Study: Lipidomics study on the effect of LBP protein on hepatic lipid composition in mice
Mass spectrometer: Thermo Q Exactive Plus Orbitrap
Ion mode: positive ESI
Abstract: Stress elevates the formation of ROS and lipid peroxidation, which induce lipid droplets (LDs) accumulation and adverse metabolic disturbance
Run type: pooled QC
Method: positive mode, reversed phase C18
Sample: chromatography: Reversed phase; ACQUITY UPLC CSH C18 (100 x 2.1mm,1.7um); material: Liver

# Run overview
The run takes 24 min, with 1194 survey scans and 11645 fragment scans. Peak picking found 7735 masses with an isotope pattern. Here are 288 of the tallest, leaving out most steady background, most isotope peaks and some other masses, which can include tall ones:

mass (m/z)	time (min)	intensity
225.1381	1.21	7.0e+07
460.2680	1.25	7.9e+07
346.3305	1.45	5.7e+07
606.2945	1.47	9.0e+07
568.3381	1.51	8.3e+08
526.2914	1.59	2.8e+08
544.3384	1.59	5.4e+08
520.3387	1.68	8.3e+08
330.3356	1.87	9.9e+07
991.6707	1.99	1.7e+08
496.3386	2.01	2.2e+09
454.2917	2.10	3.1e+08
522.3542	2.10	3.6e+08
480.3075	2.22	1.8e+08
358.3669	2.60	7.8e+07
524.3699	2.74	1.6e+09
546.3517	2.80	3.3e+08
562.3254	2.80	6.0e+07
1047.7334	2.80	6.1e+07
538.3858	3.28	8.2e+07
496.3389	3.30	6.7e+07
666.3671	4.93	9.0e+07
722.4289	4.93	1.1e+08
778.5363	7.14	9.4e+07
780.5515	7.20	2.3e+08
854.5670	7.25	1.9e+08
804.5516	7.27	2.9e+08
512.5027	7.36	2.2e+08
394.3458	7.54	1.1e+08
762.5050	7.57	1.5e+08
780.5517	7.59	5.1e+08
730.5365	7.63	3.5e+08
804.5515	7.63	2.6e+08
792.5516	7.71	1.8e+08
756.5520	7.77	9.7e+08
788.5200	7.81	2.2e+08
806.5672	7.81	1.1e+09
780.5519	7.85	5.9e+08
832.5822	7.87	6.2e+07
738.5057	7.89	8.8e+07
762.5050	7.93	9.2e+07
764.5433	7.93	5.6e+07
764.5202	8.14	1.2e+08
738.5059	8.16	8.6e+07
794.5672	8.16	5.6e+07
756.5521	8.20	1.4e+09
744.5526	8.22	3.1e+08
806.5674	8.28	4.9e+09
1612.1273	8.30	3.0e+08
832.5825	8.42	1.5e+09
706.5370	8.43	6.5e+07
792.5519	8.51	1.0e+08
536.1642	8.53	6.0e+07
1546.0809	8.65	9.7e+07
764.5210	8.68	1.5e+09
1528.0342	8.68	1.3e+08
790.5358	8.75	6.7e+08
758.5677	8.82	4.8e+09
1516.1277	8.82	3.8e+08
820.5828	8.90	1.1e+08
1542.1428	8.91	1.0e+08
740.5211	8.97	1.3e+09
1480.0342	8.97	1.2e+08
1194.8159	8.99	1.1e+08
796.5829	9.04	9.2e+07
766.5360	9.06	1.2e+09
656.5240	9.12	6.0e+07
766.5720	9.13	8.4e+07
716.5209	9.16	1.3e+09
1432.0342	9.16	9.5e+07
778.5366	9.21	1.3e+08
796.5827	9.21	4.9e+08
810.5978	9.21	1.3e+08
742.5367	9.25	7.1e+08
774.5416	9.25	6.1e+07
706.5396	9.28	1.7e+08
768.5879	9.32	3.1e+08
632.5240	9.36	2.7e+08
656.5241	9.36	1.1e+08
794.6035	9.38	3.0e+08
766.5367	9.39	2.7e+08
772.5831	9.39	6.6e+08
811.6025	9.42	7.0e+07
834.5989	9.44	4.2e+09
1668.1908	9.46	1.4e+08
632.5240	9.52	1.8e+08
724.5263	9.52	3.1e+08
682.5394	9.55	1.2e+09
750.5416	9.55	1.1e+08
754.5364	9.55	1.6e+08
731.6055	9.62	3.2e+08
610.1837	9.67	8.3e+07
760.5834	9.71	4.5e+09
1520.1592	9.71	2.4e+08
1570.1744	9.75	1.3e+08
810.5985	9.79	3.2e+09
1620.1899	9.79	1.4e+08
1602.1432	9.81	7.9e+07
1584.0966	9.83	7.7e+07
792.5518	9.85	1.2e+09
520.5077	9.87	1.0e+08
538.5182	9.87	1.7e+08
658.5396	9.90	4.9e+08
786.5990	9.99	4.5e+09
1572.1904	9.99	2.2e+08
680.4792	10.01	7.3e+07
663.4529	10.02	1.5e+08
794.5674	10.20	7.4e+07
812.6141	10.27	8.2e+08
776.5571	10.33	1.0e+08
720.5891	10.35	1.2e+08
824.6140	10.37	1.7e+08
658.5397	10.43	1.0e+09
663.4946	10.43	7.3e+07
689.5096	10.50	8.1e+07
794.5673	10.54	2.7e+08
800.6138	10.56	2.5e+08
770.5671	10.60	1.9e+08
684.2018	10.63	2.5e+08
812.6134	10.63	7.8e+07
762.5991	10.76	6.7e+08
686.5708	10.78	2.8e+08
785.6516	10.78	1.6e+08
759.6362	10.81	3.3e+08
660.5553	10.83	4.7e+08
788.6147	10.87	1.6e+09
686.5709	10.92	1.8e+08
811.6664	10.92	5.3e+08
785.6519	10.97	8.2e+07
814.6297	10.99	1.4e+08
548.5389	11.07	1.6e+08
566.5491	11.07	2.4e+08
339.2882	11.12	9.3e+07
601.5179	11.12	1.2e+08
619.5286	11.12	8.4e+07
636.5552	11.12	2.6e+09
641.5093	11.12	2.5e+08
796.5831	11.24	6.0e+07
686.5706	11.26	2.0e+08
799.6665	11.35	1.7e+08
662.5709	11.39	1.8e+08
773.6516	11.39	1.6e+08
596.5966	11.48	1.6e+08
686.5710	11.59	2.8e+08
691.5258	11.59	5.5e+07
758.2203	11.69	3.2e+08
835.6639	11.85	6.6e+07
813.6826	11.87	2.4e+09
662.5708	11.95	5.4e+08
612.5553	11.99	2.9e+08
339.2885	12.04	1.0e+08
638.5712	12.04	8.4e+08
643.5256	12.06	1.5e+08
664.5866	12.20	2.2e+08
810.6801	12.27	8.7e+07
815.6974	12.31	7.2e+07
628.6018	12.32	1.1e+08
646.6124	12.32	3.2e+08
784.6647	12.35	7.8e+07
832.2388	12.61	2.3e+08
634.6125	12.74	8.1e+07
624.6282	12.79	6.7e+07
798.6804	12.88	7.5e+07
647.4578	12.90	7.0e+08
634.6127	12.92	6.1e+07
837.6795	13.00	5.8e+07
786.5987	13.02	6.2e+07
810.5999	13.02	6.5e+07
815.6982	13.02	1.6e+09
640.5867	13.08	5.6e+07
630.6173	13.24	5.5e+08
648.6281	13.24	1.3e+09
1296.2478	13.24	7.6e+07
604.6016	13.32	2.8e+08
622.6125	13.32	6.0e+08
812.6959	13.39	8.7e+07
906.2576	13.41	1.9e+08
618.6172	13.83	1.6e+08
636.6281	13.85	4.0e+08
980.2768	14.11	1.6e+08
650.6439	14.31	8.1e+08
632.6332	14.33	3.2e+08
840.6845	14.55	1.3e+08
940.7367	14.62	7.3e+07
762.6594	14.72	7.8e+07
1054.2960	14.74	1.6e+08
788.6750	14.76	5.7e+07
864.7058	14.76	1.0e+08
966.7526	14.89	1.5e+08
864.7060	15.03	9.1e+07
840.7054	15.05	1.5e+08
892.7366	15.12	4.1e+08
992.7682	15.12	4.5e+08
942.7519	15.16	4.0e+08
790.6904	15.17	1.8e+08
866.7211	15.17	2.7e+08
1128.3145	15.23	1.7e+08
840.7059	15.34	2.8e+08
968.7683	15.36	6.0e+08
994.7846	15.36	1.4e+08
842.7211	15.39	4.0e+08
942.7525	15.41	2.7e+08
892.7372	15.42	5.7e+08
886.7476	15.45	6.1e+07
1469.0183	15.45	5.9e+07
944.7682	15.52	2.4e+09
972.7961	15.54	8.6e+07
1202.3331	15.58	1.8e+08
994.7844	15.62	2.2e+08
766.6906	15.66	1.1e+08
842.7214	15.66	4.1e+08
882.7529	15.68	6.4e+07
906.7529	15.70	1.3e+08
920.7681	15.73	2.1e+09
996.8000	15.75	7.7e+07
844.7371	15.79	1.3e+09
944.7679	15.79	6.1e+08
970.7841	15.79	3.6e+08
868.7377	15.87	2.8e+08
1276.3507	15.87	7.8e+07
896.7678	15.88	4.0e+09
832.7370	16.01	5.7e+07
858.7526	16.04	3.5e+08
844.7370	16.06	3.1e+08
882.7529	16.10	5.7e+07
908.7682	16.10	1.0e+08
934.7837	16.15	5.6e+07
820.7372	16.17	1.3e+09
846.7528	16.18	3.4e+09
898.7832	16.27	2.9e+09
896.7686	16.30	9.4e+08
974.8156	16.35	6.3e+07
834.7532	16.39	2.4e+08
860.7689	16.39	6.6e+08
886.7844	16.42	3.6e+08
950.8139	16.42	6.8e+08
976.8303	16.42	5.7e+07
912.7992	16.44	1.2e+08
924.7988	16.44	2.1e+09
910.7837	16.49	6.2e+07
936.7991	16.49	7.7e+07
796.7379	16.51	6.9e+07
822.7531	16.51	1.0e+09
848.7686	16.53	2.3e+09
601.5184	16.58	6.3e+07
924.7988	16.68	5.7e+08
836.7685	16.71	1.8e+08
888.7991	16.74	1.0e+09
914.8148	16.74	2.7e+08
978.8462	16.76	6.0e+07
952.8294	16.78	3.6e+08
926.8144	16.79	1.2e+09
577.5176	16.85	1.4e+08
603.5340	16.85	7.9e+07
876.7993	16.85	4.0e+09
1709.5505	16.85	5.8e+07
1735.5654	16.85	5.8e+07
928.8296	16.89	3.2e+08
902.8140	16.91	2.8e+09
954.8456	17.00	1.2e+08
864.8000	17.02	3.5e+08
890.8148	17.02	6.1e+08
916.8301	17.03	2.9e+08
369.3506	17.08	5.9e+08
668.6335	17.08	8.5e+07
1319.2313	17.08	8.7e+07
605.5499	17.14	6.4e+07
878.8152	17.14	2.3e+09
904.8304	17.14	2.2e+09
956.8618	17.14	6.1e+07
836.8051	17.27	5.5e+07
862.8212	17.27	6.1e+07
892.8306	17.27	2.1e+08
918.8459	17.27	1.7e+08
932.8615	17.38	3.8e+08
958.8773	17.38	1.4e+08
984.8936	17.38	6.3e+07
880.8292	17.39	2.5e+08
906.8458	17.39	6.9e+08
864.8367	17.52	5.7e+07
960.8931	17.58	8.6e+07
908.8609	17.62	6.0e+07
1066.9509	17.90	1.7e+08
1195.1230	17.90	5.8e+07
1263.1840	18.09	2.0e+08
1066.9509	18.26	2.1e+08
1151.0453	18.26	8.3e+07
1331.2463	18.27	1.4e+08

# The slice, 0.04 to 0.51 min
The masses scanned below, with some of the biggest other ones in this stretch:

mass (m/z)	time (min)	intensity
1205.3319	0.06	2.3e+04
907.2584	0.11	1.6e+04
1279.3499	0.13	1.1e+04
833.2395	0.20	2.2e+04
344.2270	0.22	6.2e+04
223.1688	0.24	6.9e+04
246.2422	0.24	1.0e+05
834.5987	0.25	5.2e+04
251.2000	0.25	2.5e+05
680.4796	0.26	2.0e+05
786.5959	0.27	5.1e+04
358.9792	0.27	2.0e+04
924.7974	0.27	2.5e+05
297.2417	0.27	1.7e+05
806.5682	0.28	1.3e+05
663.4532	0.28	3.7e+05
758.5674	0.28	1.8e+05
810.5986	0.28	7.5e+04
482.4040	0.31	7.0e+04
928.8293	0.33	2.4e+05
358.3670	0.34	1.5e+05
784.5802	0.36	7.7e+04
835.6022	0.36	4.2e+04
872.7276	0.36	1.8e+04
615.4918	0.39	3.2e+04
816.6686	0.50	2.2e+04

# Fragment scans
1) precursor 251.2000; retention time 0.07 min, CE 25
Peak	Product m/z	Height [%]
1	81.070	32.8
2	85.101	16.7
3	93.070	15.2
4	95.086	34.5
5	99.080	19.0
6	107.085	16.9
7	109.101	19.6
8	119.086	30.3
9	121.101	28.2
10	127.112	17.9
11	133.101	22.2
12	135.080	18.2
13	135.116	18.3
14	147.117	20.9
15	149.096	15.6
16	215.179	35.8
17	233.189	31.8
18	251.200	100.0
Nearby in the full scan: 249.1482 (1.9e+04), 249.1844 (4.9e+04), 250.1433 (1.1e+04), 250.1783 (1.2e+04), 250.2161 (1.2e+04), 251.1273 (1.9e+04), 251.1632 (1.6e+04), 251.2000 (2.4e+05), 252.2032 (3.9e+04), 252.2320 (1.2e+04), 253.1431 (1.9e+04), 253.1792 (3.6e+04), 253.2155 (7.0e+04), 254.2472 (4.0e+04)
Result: Composition C16H27O2+; not identified further. (p = 1.00).
Annotated peaks:
  m/z 81.070 C6H9+
  m/z 85.101 C6H13+
  m/z 93.070 C7H9+
  m/z 95.086 C7H11+
  m/z 99.080 C6H11O+
  m/z 107.085 C8H11+
  m/z 109.101 C8H13+
  m/z 119.086 C9H11+
  m/z 121.101 C9H13+
  m/z 127.112 C8H15O+
  m/z 133.101 C10H13+
  m/z 135.080 C9H11O+
  m/z 135.116 C10H15+
  m/z 147.117 C11H15+
  m/z 149.096 C10H13O+
  m/z 215.179 C16H23+ (2 H2O lost)
  m/z 251.200 C16H27O2+ (precursor)

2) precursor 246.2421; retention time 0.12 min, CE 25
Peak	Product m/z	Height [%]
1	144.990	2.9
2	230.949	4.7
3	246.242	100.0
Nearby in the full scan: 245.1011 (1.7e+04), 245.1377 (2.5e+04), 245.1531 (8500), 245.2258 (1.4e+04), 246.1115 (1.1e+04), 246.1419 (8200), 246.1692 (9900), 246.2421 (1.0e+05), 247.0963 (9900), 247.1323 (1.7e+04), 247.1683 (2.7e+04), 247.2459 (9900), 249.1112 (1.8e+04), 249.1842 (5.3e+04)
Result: Tentative composition C14H32NO2+. A better scan would help confirm this.

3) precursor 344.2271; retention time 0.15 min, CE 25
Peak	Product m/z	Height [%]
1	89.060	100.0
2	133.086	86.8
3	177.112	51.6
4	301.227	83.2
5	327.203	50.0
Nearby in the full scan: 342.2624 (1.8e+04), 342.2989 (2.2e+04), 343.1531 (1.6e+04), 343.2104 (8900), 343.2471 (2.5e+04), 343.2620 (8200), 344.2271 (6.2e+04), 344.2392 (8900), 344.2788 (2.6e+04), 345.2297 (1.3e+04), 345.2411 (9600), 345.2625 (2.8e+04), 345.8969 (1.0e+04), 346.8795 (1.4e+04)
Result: Best structure, with high confidence: heptaethylene glycol, OCCOCCOCCOCCOCCOCCOCCO (C14H30O8, [M+NH4]+). (p = 0.91). Likely class: Organooxygen compounds.
Annotated peaks:
  m/z 89.060 C4H9O2+
  m/z 133.086 C6H13O3+
  m/z 177.112 C8H17O4+
  m/z 327.203 C14H31O8+ (NH3 lost)
Ranked candidates for C14H30O8 [M+NH4]+:
  heptaethylene glycol, OCCOCCOCCOCCOCCOCCOCCO: 0.91
  other: 0.09

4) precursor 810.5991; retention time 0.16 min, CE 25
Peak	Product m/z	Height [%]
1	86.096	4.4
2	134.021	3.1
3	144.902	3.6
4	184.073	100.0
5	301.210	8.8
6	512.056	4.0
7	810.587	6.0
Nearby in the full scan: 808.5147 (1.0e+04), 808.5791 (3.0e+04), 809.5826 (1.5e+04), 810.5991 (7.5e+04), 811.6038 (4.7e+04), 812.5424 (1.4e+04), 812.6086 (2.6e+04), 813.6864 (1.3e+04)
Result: Lipid: PC 38:4 (C46H84NO8P, [M+H]+). Sum composition; the individual chains are not resolved.
Annotated peaks:
  m/z 86.096 C5H12N+
  m/z 184.073 C5H15NO4P+

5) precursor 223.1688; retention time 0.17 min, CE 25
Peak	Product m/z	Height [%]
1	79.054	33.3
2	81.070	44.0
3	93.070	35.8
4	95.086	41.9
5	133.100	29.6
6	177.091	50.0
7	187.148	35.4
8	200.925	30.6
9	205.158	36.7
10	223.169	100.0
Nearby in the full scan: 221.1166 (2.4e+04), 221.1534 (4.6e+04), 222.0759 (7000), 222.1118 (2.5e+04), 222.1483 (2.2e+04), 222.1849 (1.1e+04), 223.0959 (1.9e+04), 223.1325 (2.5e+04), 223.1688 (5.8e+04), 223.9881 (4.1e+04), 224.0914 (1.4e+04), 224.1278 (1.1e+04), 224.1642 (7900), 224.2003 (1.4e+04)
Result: Composition C14H23O2+; not identified further. (p = 0.96).
Annotated peaks:
  m/z 79.054 C6H7+
  m/z 81.070 C6H9+
  m/z 93.070 C7H9+
  m/z 95.086 C7H11+
  m/z 133.100 C10H13+ (C4H10O2 lost)
  m/z 187.148 C14H19+ (2 H2O lost)
  m/z 223.169 C14H23O2+ (precursor)
Ranked candidates for C14H22O2 [M+H]+:
  CC1(O)CCC2CCC(=O)C3C(C21)C3(C)C: 0.11
  CC1CCC2(O)C(=O)CCC3C(C12)C3(C)C: 0.09
  8-tert-butyl-3-methylidene-1-oxaspiro[4.5]decan-2-one, C=C1CC2(CCC(C(C)(C)C)CC2)OC1=O: 0.06
  CC1CCC2C(C)(C)C(=O)C3CC(O)C12C3: 0.05
  other: 0.69

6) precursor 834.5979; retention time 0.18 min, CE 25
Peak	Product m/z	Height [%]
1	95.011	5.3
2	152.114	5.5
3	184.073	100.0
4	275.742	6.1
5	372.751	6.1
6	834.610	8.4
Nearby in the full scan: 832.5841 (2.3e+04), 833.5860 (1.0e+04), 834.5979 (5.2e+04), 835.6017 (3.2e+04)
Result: [M+H]+ of PC 40:6, C48H84NO8P (rule-based lipid annotation).
Annotated peaks:
  m/z 184.073 C5H15NO4P+
  m/z 834.610 C48H85NO8P+ (precursor)

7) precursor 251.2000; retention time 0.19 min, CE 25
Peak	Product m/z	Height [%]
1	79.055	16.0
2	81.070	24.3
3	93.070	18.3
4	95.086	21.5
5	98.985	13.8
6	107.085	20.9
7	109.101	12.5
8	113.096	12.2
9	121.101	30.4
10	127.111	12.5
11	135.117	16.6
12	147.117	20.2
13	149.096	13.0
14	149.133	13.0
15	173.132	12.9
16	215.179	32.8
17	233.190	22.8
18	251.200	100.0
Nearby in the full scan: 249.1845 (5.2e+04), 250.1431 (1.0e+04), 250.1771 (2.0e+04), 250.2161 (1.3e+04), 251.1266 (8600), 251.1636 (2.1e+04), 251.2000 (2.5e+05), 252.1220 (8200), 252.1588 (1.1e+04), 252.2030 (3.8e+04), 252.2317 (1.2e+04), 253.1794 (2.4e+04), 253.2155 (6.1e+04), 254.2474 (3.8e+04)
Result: Composition C16H27O2+; not identified further. (p = 1.00).
Annotated peaks:
  m/z 79.055 C6H7+
  m/z 81.070 C6H9+
  m/z 93.070 C7H9+
  m/z 95.086 C7H11+
  m/z 107.085 C8H11+
  m/z 109.101 C8H13+
  m/z 113.096 C7H13O+
  m/z 121.101 C9H13+
  m/z 127.111 C8H15O+
  m/z 135.117 C10H15+
  m/z 147.117 C11H15+
  m/z 149.096 C10H13O+
  m/z 149.133 C11H17+
  m/z 215.179 C16H23+ (2 H2O lost)
  m/z 233.190 C16H25O+ (H2O lost)
  m/z 251.200 C16H27O2+ (precursor)

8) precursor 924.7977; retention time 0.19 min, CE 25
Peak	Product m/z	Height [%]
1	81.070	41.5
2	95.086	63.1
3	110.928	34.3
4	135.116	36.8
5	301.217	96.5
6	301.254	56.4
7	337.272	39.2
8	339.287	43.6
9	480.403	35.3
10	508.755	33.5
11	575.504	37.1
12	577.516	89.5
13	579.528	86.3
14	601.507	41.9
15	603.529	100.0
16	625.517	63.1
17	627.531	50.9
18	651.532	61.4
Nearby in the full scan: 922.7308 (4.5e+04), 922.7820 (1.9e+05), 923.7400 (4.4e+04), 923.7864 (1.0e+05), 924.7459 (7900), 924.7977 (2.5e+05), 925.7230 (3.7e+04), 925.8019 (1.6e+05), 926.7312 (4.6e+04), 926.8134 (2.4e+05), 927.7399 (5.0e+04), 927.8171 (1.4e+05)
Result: Composition C59H106NO6+; not identified further.

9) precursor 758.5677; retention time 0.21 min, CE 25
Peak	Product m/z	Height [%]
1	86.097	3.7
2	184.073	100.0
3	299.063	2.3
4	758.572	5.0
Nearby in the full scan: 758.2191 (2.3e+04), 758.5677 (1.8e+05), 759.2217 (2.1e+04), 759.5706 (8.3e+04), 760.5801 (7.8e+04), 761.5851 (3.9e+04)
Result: Level 3: PC 34:2 | C42H80NO8P | [M+H]+.
Annotated peaks:
  m/z 184.073 C5H15NO4P+
  m/z 758.572 C42H81NO8P+ (precursor)

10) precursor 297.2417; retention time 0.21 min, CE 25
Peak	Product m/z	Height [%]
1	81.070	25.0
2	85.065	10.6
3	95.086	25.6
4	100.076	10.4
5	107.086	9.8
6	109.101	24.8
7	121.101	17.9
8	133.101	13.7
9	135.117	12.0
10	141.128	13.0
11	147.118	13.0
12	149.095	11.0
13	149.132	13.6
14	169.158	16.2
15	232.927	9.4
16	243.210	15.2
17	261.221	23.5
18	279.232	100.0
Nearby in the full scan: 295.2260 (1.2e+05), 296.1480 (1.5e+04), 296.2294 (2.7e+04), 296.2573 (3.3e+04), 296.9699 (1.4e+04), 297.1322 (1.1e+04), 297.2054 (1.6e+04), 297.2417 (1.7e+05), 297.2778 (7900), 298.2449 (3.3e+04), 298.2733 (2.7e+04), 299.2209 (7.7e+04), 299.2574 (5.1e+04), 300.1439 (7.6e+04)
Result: Composition C18H33O3+; not identified further. (p = 1.00).
Annotated peaks:
  m/z 81.070 C6H9+
  m/z 85.065 C5H9O+
  m/z 95.086 C7H11+
  m/z 107.086 C8H11+
  m/z 109.101 C8H13+
  m/z 121.101 C9H13+
  m/z 133.101 C10H13+
  m/z 135.117 C10H15+
  m/z 141.128 C9H17O+
  m/z 147.118 C11H15+
  m/z 149.095 C10H13O+
  m/z 149.132 C11H17+
  m/z 169.158 C11H21O+
  m/z 243.210 C18H27+ (3 H2O lost)
  m/z 261.221 C18H29O+ (2 H2O lost)
  m/z 279.232 C18H31O2+ (H2O lost)

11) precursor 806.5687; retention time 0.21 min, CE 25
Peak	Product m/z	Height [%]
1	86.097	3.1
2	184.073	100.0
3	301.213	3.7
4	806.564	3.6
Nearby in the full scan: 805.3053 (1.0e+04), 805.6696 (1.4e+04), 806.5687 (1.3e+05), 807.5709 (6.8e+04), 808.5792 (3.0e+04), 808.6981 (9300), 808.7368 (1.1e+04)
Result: phosphatidylcholine; PC 38:6; C46H80NO8P; [M+H]+.
Annotated peaks:
  m/z 184.073 C5H15NO4P+
  m/z 806.564 C46H81NO8P+ (precursor)

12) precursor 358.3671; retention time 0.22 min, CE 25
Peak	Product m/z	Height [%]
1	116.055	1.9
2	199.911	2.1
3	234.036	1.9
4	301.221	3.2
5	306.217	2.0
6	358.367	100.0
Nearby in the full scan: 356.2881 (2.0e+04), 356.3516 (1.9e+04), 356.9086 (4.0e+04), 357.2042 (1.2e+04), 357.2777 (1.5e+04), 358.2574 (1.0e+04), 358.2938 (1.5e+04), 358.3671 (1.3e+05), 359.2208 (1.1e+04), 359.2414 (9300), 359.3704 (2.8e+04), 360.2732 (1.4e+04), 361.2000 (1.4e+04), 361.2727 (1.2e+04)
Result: Tentative composition C22H48NO2+.

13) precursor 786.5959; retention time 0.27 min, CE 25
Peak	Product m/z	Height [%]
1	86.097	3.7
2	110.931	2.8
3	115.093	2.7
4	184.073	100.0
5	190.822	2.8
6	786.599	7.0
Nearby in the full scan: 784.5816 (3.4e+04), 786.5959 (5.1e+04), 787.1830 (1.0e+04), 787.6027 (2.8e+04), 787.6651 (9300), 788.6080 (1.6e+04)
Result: phosphatidylcholine; PC 36:2; C44H84NO8P; [M+H]+. Only the total of carbons and double bonds is known.
Annotated peaks:
  m/z 184.073 C5H15NO4P+
  m/z 786.599 C44H85NO8P+ (precursor)

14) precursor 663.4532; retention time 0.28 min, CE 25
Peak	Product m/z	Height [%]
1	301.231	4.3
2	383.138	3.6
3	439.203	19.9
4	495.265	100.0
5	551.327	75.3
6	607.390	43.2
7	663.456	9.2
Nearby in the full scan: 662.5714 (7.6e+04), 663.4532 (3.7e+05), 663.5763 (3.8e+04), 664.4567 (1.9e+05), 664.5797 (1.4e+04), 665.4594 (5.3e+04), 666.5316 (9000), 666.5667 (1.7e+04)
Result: Neutral formula C42H63O4P ([M+H]+); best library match Tris(2,4-di-tert-butylphenyl)phosphate, SMILES CC(C)(C)c1ccc(OP(=O)(Oc2ccc(C(C)(C)C)cc2C(C)(C)C)Oc2ccc(C(C)(C)C)cc2C(C)(C)C)c(C(C)(C)C)c1. No standard was run, so an isomer is possible. Compound class: Organic phosphoric acids and derivatives.
Annotated peaks:
  m/z 439.203 C26H32O4P+
  m/z 495.265 C30H40O4P+
  m/z 551.327 C34H48O4P+
  m/z 607.390 C38H56O4P+ (C4H8 lost)
  m/z 663.456 C42H64O4P+ (precursor)

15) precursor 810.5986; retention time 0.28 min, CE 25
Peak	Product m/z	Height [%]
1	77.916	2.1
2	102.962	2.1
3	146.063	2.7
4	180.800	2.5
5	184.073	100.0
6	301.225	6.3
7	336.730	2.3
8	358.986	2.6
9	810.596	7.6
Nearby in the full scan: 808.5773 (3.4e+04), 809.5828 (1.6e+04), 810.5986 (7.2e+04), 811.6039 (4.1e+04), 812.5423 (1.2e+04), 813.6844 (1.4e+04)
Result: PC 38:4, C46H84NO8P, [M+H]+; phosphatidylcholine by its class-specific fragments. Sum composition; the individual chains are not resolved.
Annotated peaks:
  m/z 184.073 C5H15NO4P+
  m/z 810.596 C46H85NO8P+ (precursor)

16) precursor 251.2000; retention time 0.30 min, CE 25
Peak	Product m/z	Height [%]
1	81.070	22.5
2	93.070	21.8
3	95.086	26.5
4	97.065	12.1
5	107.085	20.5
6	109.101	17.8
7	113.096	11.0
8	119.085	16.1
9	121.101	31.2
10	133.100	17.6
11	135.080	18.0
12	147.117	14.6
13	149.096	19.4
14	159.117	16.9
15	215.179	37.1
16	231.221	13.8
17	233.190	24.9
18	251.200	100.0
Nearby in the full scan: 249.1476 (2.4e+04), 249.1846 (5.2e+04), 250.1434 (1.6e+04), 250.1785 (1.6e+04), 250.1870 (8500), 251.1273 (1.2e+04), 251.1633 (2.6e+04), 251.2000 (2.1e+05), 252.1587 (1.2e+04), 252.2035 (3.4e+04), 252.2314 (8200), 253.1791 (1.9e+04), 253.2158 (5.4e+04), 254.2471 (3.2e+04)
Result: Composition C16H27O2+; not identified further. (p = 1.00).
Annotated peaks:
  m/z 81.070 C6H9+
  m/z 93.070 C7H9+
  m/z 95.086 C7H11+
  m/z 97.065 C6H9O+
  m/z 107.085 C8H11+
  m/z 109.101 C8H13+
  m/z 113.096 C7H13O+
  m/z 119.085 C9H11+
  m/z 121.101 C9H13+
  m/z 135.080 C9H11O+
  m/z 147.117 C11H15+
  m/z 149.096 C10H13O+
  m/z 215.179 C16H23+ (2 H2O lost)
  m/z 233.190 C16H25O+ (H2O lost)
  m/z 251.200 C16H27O2+ (precursor)
Ranked candidates for C16H26O2 [M+H]+:
  Sclareolide, CC1(C)CCCC2(C)C1CCC1(C)OC(=O)CC12: 0.10
  other: 0.90

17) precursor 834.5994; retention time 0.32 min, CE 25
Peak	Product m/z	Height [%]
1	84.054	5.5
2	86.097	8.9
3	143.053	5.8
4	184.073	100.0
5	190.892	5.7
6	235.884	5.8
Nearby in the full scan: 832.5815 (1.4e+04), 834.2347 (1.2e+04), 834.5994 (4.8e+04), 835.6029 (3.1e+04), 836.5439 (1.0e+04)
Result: phosphatidylcholine; PC 40:6; C48H84NO8P; [M+H]+.
Annotated peaks:
  m/z 86.097 C5H12N+
  m/z 184.073 C5H15NO4P+

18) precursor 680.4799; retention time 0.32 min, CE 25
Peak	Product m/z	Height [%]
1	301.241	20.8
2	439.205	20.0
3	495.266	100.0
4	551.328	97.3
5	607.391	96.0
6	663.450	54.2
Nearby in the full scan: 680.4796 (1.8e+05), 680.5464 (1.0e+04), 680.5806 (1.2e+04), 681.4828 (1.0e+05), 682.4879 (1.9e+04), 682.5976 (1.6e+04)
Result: Composition C42H67NO4P+; not identified further. (p = 0.91).
Annotated peaks:
  m/z 301.241 C20H31NO+•
  m/z 439.205 C26H32O4P+
  m/z 495.266 C30H40O4P+
  m/z 551.328 C34H48O4P+
  m/z 607.391 C38H56O4P+ (C4H11N lost)

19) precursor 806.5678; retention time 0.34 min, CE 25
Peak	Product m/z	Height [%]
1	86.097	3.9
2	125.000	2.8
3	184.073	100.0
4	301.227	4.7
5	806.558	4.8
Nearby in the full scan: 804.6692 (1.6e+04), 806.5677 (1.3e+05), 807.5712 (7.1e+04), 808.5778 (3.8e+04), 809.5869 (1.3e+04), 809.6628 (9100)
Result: Fragments are those of a phosphatidylcholine. Mass fits PC 38:6, C46H80NO8P, as [M+H]+.
Annotated peaks:
  m/z 184.073 C5H15NO4P+

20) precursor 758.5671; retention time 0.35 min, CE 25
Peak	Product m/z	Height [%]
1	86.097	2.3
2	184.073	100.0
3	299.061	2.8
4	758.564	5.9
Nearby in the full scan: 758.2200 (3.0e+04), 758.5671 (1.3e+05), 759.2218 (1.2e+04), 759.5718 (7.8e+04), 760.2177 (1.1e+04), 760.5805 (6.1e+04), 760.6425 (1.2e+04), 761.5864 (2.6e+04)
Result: Lipid: PC 34:2 (C42H80NO8P, [M+H]+).
Annotated peaks:
  m/z 184.073 C5H15NO4P+
  m/z 758.564 C42H81NO8P+ (precursor)

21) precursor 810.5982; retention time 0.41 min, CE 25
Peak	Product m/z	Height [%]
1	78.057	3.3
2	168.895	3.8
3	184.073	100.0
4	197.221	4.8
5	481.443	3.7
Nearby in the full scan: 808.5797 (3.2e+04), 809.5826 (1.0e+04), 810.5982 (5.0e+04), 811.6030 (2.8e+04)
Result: Level 3: PC 38:4 | C46H84NO8P | [M+H]+. Sum composition; the individual chains are not resolved.
Annotated peaks:
  m/z 184.073 C5H15NO4P+

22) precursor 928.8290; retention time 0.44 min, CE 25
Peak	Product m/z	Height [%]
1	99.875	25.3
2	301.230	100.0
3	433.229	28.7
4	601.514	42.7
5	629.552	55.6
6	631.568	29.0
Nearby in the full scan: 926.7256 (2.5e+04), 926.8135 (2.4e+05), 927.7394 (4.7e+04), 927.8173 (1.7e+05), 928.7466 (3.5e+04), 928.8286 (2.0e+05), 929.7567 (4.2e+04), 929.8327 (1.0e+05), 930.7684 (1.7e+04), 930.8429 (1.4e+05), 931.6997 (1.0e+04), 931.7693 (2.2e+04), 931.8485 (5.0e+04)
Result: Composition C59H110NO6+; not identified further.

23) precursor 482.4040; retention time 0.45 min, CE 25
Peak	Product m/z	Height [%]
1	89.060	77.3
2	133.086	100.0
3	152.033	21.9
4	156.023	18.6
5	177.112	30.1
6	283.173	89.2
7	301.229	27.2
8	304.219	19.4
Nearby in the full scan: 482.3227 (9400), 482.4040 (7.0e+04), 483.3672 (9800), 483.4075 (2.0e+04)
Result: Likely formula C25H52O7 ([M+NH4]+, ion C25H56NO7+). (p = 0.87). Likely class: Organooxygen compounds. A better scan would help confirm this.
Ranked candidates for C25H52O7 [M+NH4]+:
  CCCCCCCCCCCCCOCCOCCOCCOCCOCCOCCO: 0.25
  CCCCCCCCCCCC(C)OCCOCCOCCOCCOCCOCCO (in silico): 0.05
  other: 0.70

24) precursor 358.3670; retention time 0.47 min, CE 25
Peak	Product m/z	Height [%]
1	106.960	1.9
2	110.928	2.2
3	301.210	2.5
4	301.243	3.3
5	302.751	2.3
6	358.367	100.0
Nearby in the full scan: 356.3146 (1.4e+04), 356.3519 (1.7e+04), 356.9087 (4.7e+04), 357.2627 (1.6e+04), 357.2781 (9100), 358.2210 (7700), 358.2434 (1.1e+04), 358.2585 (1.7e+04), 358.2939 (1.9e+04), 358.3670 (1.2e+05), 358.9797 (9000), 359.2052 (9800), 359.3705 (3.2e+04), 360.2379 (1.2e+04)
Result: Tentative composition C22H48NO2+.

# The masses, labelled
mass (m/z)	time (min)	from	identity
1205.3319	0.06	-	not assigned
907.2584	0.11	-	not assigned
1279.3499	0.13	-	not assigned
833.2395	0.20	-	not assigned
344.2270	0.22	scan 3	heptaethylene glycol, C14H30O8 [M+NH4]+, usually a lab contaminant
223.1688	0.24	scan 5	C14H23O2+
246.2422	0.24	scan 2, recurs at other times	tentatively C14H32NO2+ (perhaps background, or a peak's tail)
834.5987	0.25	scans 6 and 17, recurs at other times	PC 40:6, C48H84NO8P [M+H]+ (perhaps background, or a peak's tail)
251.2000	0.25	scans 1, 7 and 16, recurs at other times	C16H27O2+ (perhaps background, or a peak's tail)
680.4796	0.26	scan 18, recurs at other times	C42H67NO4P+ (perhaps background, or a peak's tail)
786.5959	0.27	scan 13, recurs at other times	PC 36:2, C44H84NO8P [M+H]+ (perhaps background, or a peak's tail)
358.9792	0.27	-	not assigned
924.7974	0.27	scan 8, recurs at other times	probably C59H106NO6+ (perhaps background, or a peak's tail)
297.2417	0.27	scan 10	C18H33O3+
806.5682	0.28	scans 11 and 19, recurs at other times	PC 38:6, C46H80NO8P [M+H]+ (perhaps background, or a peak's tail)
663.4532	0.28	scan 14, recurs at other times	putatively Tris(2,4-di-tert-butylphenyl)phosphate, C42H63O4P [M+H]+, usually a lab contaminant (perhaps background, or a peak's tail)
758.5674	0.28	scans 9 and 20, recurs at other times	PC 34:2, C42H80NO8P [M+H]+ (perhaps background, or a peak's tail)
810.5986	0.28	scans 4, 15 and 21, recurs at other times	PC 38:4, C46H84NO8P [M+H]+ (perhaps background, or a peak's tail)
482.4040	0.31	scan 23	probably C25H52O7 [M+NH4]+
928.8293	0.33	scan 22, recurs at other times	probably C59H110NO6+ (perhaps background, or a peak's tail)
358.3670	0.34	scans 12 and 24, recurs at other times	tentatively C22H48NO2+ (perhaps background, or a peak's tail)
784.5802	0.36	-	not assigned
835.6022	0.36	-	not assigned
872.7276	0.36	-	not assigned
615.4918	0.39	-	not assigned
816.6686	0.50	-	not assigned